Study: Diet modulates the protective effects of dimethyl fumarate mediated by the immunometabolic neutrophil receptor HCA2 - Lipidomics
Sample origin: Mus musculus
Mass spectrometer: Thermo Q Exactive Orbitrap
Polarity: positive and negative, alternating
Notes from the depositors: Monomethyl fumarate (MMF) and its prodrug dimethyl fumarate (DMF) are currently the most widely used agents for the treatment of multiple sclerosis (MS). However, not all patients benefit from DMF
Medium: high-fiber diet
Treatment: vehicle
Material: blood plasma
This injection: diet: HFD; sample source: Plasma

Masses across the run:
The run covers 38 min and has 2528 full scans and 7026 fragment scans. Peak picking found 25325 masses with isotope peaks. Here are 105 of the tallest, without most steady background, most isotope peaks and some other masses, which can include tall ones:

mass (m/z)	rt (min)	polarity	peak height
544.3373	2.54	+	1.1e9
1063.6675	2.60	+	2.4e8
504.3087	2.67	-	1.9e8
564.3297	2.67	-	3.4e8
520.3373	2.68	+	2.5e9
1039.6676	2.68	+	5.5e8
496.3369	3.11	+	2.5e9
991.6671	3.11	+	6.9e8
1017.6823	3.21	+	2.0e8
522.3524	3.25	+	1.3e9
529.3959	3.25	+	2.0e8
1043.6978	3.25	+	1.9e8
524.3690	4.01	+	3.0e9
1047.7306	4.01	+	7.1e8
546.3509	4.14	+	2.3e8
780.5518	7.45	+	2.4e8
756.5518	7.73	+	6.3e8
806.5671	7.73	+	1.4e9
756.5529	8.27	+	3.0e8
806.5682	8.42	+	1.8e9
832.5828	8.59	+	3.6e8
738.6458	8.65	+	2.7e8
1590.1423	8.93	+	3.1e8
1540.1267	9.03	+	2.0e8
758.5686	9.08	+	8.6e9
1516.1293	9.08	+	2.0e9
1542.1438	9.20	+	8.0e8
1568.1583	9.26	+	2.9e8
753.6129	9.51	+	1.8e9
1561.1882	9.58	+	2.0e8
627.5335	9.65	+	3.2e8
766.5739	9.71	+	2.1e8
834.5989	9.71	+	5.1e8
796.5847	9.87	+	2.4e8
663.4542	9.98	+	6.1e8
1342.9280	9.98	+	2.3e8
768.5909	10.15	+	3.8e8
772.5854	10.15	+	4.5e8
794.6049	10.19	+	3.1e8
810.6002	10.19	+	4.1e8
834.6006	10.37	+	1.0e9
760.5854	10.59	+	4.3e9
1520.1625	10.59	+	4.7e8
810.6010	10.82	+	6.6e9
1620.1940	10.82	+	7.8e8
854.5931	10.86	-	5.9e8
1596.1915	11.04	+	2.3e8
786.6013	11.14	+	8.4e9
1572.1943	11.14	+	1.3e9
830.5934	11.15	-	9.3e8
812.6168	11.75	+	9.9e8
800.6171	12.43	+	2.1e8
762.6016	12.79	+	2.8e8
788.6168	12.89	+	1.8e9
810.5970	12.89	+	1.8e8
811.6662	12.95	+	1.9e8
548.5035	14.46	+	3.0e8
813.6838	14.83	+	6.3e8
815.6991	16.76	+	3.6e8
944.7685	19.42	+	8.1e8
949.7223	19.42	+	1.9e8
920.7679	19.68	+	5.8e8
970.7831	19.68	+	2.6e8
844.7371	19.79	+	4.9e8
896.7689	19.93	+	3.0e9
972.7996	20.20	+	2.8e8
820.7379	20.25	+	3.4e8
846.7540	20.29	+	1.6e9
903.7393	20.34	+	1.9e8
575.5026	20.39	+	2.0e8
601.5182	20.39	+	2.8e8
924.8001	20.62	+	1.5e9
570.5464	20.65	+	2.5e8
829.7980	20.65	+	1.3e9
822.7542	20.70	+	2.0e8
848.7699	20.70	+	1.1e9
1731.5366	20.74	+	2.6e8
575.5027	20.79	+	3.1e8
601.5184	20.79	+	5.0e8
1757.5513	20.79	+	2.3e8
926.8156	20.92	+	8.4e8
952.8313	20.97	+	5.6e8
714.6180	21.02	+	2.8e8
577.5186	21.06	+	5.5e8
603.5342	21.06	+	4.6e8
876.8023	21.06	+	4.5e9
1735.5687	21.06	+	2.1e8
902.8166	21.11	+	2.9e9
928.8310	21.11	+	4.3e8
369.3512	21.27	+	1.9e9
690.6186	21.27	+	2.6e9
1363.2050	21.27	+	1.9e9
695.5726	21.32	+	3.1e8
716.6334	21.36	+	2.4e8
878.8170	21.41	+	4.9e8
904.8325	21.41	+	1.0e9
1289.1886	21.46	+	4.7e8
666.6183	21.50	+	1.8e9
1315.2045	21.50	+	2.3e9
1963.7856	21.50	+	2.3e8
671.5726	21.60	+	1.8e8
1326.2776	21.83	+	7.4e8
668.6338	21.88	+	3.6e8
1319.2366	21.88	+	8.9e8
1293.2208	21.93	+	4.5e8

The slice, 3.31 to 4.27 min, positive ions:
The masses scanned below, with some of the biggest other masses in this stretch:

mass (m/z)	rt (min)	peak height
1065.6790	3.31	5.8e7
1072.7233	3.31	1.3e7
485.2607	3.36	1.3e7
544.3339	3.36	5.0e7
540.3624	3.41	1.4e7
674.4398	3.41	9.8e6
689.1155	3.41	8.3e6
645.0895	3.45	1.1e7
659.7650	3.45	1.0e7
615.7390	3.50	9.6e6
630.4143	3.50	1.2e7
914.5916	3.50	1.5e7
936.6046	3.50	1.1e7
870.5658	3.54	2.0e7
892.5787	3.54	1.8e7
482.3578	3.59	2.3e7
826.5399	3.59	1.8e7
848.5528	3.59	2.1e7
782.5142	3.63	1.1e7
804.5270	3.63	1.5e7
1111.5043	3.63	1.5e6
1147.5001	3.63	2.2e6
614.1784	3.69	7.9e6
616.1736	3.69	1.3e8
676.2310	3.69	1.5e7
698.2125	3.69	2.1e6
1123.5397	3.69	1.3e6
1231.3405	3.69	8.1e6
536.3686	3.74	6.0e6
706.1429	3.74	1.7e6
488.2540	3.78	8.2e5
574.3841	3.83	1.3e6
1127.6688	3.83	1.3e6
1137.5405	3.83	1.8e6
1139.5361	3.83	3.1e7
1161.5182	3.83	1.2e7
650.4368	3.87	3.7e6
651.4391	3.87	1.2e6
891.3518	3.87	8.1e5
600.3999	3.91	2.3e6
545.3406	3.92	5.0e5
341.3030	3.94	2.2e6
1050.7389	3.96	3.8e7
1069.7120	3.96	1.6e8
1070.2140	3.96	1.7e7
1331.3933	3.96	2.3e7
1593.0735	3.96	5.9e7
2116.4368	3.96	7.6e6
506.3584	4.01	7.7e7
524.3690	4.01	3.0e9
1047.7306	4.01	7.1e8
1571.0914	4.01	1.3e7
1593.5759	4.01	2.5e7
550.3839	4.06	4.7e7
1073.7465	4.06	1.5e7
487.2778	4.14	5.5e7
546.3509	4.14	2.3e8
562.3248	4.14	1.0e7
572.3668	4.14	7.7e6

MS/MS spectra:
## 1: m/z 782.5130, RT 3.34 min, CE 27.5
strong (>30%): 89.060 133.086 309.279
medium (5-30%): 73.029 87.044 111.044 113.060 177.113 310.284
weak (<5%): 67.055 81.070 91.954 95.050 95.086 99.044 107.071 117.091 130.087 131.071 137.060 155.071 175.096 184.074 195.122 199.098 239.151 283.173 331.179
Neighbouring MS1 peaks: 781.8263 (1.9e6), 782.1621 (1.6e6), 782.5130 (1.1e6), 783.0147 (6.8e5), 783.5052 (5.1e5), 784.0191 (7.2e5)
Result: Fragments with one fitting formula: 89.060 C4H9O2+, 87.044 C4H7O2+, 73.029 C3H5O2+. Often a marker: 89.060 (polyethylene glycol unit); isomers are possible. The spectrum may be mixed.

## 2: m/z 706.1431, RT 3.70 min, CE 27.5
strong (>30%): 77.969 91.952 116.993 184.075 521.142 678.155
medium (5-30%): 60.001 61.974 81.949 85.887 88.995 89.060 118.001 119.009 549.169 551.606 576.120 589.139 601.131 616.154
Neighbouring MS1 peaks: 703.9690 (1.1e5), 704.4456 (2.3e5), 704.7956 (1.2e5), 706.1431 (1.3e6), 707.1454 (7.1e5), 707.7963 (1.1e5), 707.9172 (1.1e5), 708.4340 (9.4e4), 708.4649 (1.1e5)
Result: Precursor loses CO to 678.155. Fragments with one fitting formula: 89.060 C4H9O2+. Often a marker: 89.060 (polyethylene glycol unit); isomers are possible.

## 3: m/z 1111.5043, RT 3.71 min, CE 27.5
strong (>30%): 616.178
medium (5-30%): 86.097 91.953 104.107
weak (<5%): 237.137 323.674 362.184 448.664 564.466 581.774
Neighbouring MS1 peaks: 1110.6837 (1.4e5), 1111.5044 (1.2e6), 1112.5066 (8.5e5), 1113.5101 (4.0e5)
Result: Fragments with one fitting formula: 104.107 C5H14NO+, 86.097 C5H12N+. Often a marker: 104.107 (choline); isomers are possible.

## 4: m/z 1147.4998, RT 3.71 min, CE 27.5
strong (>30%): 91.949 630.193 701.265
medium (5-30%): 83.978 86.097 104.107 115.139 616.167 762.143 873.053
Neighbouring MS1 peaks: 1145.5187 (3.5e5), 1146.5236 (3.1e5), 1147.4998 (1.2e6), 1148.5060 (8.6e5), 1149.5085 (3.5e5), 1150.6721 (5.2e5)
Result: Fragments with one fitting formula: 104.107 C5H14NO+, 86.097 C5H12N+. Often a marker: 104.107 (choline), 86.097 (leucine or isoleucine immonium); isomers are possible.

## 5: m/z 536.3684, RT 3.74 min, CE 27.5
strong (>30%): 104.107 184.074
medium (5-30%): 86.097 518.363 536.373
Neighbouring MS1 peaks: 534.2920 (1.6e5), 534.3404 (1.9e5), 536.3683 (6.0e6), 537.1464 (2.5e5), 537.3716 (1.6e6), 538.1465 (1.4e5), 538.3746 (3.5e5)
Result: Level 3: LPC 19:1 | C27H54NO7P | [M+H]+.
Assigned peaks:
  536.373 C27H55NO7P+ (precursor)
  518.363 C27H53NO6P+ loss of H2O
  184.074 C5H15NO4P+
  104.107 C5H14NO+
  86.097 C5H12N+

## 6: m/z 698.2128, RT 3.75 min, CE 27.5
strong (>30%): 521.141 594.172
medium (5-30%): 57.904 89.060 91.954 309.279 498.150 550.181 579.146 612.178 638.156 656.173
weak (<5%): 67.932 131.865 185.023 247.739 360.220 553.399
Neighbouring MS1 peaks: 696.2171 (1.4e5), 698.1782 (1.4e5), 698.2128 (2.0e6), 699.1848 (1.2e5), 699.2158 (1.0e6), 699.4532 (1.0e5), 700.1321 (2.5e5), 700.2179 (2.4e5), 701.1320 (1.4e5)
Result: Fragments with one fitting formula: 89.060 C4H9O2+.

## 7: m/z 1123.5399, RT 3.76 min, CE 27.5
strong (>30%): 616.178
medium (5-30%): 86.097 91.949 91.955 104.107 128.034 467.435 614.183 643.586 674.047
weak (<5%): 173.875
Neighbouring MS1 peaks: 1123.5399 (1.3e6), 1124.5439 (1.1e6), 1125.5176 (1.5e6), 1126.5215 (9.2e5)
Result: Fragments with one fitting formula: 104.107 C5H14NO+, 86.097 C5H12N+. Often a marker: 104.107 (choline); isomers are possible.

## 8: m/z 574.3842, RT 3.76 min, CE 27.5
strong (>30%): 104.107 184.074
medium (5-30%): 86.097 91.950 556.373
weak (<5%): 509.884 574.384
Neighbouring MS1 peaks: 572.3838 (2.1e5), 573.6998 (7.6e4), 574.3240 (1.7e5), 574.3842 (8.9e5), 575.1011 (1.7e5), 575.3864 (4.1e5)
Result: Level 3: LPC 22:3 | C30H56NO7P | [M+H]+.
Assigned peaks:
  574.384 C30H57NO7P+ (precursor)
  556.373 C30H55NO6P+ loss of H2O
  184.074 C5H15NO4P+
  104.107 C5H14NO+
  86.097 C5H12N+

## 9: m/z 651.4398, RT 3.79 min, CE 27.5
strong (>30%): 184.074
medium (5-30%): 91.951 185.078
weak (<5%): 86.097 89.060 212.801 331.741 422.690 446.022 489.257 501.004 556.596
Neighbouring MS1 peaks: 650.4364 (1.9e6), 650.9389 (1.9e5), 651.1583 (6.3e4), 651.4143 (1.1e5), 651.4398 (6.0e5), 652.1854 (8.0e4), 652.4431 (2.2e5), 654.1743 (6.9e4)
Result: Composition C33H65NO9P+; not identified further. What was isolated is the M+1 isotope of that ion.

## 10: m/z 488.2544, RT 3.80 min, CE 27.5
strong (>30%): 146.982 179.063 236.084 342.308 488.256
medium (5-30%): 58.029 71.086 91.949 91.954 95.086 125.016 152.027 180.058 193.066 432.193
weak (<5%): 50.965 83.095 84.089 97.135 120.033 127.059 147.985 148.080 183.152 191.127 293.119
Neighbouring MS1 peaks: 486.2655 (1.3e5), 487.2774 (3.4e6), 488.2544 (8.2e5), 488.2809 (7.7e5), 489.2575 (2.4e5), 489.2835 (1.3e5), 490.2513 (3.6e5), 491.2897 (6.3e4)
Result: Precursor loses C4H8 to 432.193. Fragments with one fitting formula: 95.086 C7H11+, 71.086 C5H11+, 58.029 C2H4NO+.

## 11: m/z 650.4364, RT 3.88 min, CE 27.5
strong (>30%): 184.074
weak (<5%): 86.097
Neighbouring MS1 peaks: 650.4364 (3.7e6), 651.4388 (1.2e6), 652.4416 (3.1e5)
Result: Composition C33H65NO9P+; not identified further. Class: Glycerophospholipids.
Assigned peaks:
  184.074 C5H15NO4P+

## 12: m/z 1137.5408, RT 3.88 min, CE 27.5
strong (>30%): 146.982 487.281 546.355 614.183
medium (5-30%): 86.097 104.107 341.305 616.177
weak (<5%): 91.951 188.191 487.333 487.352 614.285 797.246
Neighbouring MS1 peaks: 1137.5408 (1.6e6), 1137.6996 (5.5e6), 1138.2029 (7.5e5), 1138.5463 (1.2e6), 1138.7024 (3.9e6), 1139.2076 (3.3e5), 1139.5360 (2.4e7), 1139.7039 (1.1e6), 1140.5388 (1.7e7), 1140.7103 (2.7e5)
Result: Fragments with one fitting formula: 104.107 C5H14NO+, 86.097 C5H12N+. Often a marker: 86.097 (leucine or isoleucine immonium); isomers are possible. The spectrum may be mixed.

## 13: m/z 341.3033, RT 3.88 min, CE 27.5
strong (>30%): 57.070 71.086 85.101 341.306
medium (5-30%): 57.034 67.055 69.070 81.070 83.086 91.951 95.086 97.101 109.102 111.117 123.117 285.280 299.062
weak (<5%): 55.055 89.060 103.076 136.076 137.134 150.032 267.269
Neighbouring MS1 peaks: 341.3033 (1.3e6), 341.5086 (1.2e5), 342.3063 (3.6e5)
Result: Composition C21H41O3+; not identified further.
Assigned peaks:
  341.306 C21H41O3+ (precursor)
  285.280 C18H37O2+ loss of C3H4O
  267.269 C18H35O+ loss of C3H6O2
  137.134 C10H17+
  123.117 C9H15+
  111.117 C8H15+
  109.102 C8H13+
  103.076 C5H11O2+
  97.101 C7H13+
  95.086 C7H11+
  85.101 C6H13+
  83.086 C6H11+
  81.070 C6H9+
  71.086 C5H11+
  69.070 C5H9+
  67.055 C5H7+
  57.070 C4H9+
  57.034 C3H5O+
  55.055 C4H7+

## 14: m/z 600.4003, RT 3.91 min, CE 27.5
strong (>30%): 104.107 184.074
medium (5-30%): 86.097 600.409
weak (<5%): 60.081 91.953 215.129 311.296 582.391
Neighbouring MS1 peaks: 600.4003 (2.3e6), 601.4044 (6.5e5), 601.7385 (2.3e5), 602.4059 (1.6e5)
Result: Level 3: LPC 24:4 | C32H58NO7P | [M+H]+.
Assigned peaks:
  600.409 C32H59NO7P+ (precursor)
  582.391 C32H57NO6P+ loss of H2O
  184.074 C5H15NO4P+
  104.107 C5H14NO+
  86.097 C5H12N+

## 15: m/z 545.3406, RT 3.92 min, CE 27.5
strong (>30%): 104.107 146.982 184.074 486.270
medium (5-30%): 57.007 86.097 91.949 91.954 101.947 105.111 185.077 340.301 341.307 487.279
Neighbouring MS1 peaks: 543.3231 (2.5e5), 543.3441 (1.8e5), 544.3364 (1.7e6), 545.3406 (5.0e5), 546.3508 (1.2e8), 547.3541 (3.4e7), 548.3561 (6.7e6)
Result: Tentatively the lipid LPC 20:4 (C28H50NO7P, [M+H]+). What was isolated is the M+1 isotope of that ion.

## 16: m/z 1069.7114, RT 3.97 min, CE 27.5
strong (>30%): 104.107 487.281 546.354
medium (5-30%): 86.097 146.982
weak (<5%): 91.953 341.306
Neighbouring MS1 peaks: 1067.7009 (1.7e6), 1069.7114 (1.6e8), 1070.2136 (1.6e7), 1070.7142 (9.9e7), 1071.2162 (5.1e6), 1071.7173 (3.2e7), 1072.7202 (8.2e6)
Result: Composition C52H108N2NaO14P2+; not identified further. Class: Glycerophospholipids.
Assigned peaks:
  146.982 C2H5NaO4P+
  104.107 C5H14NO+
  86.097 C5H12N+

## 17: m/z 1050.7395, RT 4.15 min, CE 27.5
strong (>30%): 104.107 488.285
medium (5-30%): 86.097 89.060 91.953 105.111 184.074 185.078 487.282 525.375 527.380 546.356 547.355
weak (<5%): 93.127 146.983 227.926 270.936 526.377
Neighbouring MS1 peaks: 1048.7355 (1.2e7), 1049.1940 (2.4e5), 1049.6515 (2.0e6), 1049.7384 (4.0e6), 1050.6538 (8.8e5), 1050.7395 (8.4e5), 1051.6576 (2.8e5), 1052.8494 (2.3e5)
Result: Fragments with one fitting formula: 104.107 C5H14NO+, 89.060 C4H9O2+, 86.097 C5H12N+. Often a marker: 104.107 (choline); isomers are possible. The spectrum may be mixed.

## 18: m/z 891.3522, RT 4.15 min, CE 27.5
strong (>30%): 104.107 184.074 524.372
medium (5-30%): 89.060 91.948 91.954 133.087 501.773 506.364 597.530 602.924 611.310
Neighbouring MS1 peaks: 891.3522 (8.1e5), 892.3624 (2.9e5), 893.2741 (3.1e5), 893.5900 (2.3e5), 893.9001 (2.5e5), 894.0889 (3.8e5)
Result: Fragments with one fitting formula: 104.107 C5H14NO+, 89.060 C4H9O2+. Often a marker: 104.107 (choline), 89.060 (polyethylene glycol unit); isomers are possible.

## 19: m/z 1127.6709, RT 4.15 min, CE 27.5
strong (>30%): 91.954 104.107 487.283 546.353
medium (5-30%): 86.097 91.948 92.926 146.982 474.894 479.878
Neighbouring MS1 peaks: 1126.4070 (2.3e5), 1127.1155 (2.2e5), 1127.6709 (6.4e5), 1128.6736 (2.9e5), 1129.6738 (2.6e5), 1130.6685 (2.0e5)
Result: Fragments with one fitting formula: 104.107 C5H14NO+, 86.097 C5H12N+. Often a marker: 104.107 (choline), 86.097 (leucine or isoleucine immonium); isomers are possible.

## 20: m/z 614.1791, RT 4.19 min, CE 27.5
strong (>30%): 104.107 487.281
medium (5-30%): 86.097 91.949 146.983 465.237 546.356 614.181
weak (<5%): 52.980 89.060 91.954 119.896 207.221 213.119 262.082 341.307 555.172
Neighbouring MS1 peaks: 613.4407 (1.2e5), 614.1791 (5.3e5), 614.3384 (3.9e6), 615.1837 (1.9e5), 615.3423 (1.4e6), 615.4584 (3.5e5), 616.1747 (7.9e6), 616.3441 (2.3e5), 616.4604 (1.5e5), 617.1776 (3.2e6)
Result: Fragments with one fitting formula: 104.107 C5H14NO+, 86.097 C5H12N+. Often a marker: 104.107 (choline); isomers are possible. The spectrum may be mixed.

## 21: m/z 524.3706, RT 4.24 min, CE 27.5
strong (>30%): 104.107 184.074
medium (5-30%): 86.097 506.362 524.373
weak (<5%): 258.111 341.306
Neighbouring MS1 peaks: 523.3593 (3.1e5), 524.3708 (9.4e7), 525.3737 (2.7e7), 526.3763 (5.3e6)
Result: Level 3: LPC 18:0 | C26H54NO7P | [M+H]+.
Assigned peaks:
  524.373 C26H55NO7P+ (precursor)
  506.362 C26H53NO6P+ loss of H2O
  184.074 C5H15NO4P+
  104.107 C5H14NO+
  86.097 C5H12N+

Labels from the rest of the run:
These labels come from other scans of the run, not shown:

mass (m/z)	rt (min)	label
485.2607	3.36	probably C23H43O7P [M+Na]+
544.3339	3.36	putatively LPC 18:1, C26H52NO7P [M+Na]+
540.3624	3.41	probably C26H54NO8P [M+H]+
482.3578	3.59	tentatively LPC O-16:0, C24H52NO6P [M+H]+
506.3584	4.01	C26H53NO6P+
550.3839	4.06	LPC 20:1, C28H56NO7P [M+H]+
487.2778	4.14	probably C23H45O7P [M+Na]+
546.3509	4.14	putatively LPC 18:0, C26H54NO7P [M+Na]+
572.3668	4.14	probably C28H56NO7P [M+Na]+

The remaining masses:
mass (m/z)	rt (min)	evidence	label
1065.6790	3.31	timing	probably [2M+Na]+ of the molecule that gives 544.3339 (putatively LPC 18:1)
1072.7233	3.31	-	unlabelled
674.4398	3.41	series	probably an ethoxylated polymer, one of a series 44.026 Da apart in neutral mass
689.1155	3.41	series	probably an ethoxylated polymer, one of a series 44.026 Da apart in neutral mass
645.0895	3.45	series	probably an ethoxylated polymer, one of a series 44.026 Da apart in neutral mass
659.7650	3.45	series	probably an ethoxylated polymer, one of a series 44.026 Da apart in neutral mass
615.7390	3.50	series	probably an ethoxylated polymer, one of a series 44.026 Da apart in neutral mass
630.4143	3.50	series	probably an ethoxylated polymer, one of a series 44.026 Da apart in neutral mass
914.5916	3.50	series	probably an ethoxylated polymer, one of a series 44.026 Da apart in neutral mass
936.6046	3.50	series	probably an ethoxylated polymer, one of a series 44.026 Da apart in neutral mass
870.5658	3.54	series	probably an ethoxylated polymer, one of a series 44.026 Da apart in neutral mass
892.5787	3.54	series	probably an ethoxylated polymer, one of a series 44.026 Da apart in neutral mass
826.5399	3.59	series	probably an ethoxylated polymer, one of a series 44.026 Da apart in neutral mass
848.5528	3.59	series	probably an ethoxylated polymer, one of a series 44.026 Da apart in neutral mass
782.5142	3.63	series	probably an ethoxylated polymer, one of a series 44.026 Da apart in neutral mass
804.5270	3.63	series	probably an ethoxylated polymer, one of a series 44.026 Da apart in neutral mass
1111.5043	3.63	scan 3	unlabelled
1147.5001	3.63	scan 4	unlabelled
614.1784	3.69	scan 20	unlabelled
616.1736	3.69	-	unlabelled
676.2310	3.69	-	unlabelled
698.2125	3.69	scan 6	unlabelled
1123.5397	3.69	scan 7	unlabelled
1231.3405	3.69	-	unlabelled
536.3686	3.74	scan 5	LPC 19:1, C27H54NO7P [M+H]+
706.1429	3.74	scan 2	unlabelled
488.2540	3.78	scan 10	unlabelled
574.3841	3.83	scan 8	LPC 22:3, C30H56NO7P [M+H]+
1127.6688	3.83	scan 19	unlabelled
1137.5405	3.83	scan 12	unlabelled
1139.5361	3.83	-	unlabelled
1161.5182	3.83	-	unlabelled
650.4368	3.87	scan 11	C33H65NO9P+
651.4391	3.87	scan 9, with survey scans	probably an isotope peak of 650.4368
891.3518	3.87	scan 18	unlabelled
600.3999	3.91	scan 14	LPC 24:4, C32H58NO7P [M+H]+
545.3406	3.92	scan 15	perhaps an isotope peak of C28H51NO7P+
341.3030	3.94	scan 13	C21H41O3+
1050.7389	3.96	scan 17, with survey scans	probably an isotope peak of 1047.7306
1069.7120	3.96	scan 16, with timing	probably [2M+Na]+ of the molecule that gives 524.3690 (LPC 18:0)
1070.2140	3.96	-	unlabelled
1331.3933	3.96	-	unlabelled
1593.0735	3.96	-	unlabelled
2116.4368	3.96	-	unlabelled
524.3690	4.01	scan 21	LPC 18:0, C26H54NO7P [M+H]+
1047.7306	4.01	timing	probably [2M+H]+ of the molecule that gives 524.3690 (LPC 18:0)
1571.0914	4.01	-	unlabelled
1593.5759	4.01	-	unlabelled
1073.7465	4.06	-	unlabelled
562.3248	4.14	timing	probably [M+K]+ of the molecule that gives 546.3509 (putatively LPC 18:0)

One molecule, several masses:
- At 3.36 min, 2 masses probably come from one molecule, putatively LPC 18:1 (C26H52NO7P): 544.3339 [M+Na]+ and 1065.6790 [2M+Na]+.
- At 4.01 min, 3 masses probably come from one molecule, LPC 18:0 (C26H54NO7P): 524.3690 [M+H]+, 1047.7306 [2M+H]+ and 1069.7120 [2M+Na]+.
- At 4.14 min, 2 masses probably come from one molecule, putatively LPC 18:0 (C26H54NO7P): 546.3509 [M+Na]+ and 562.3248 [M+K]+.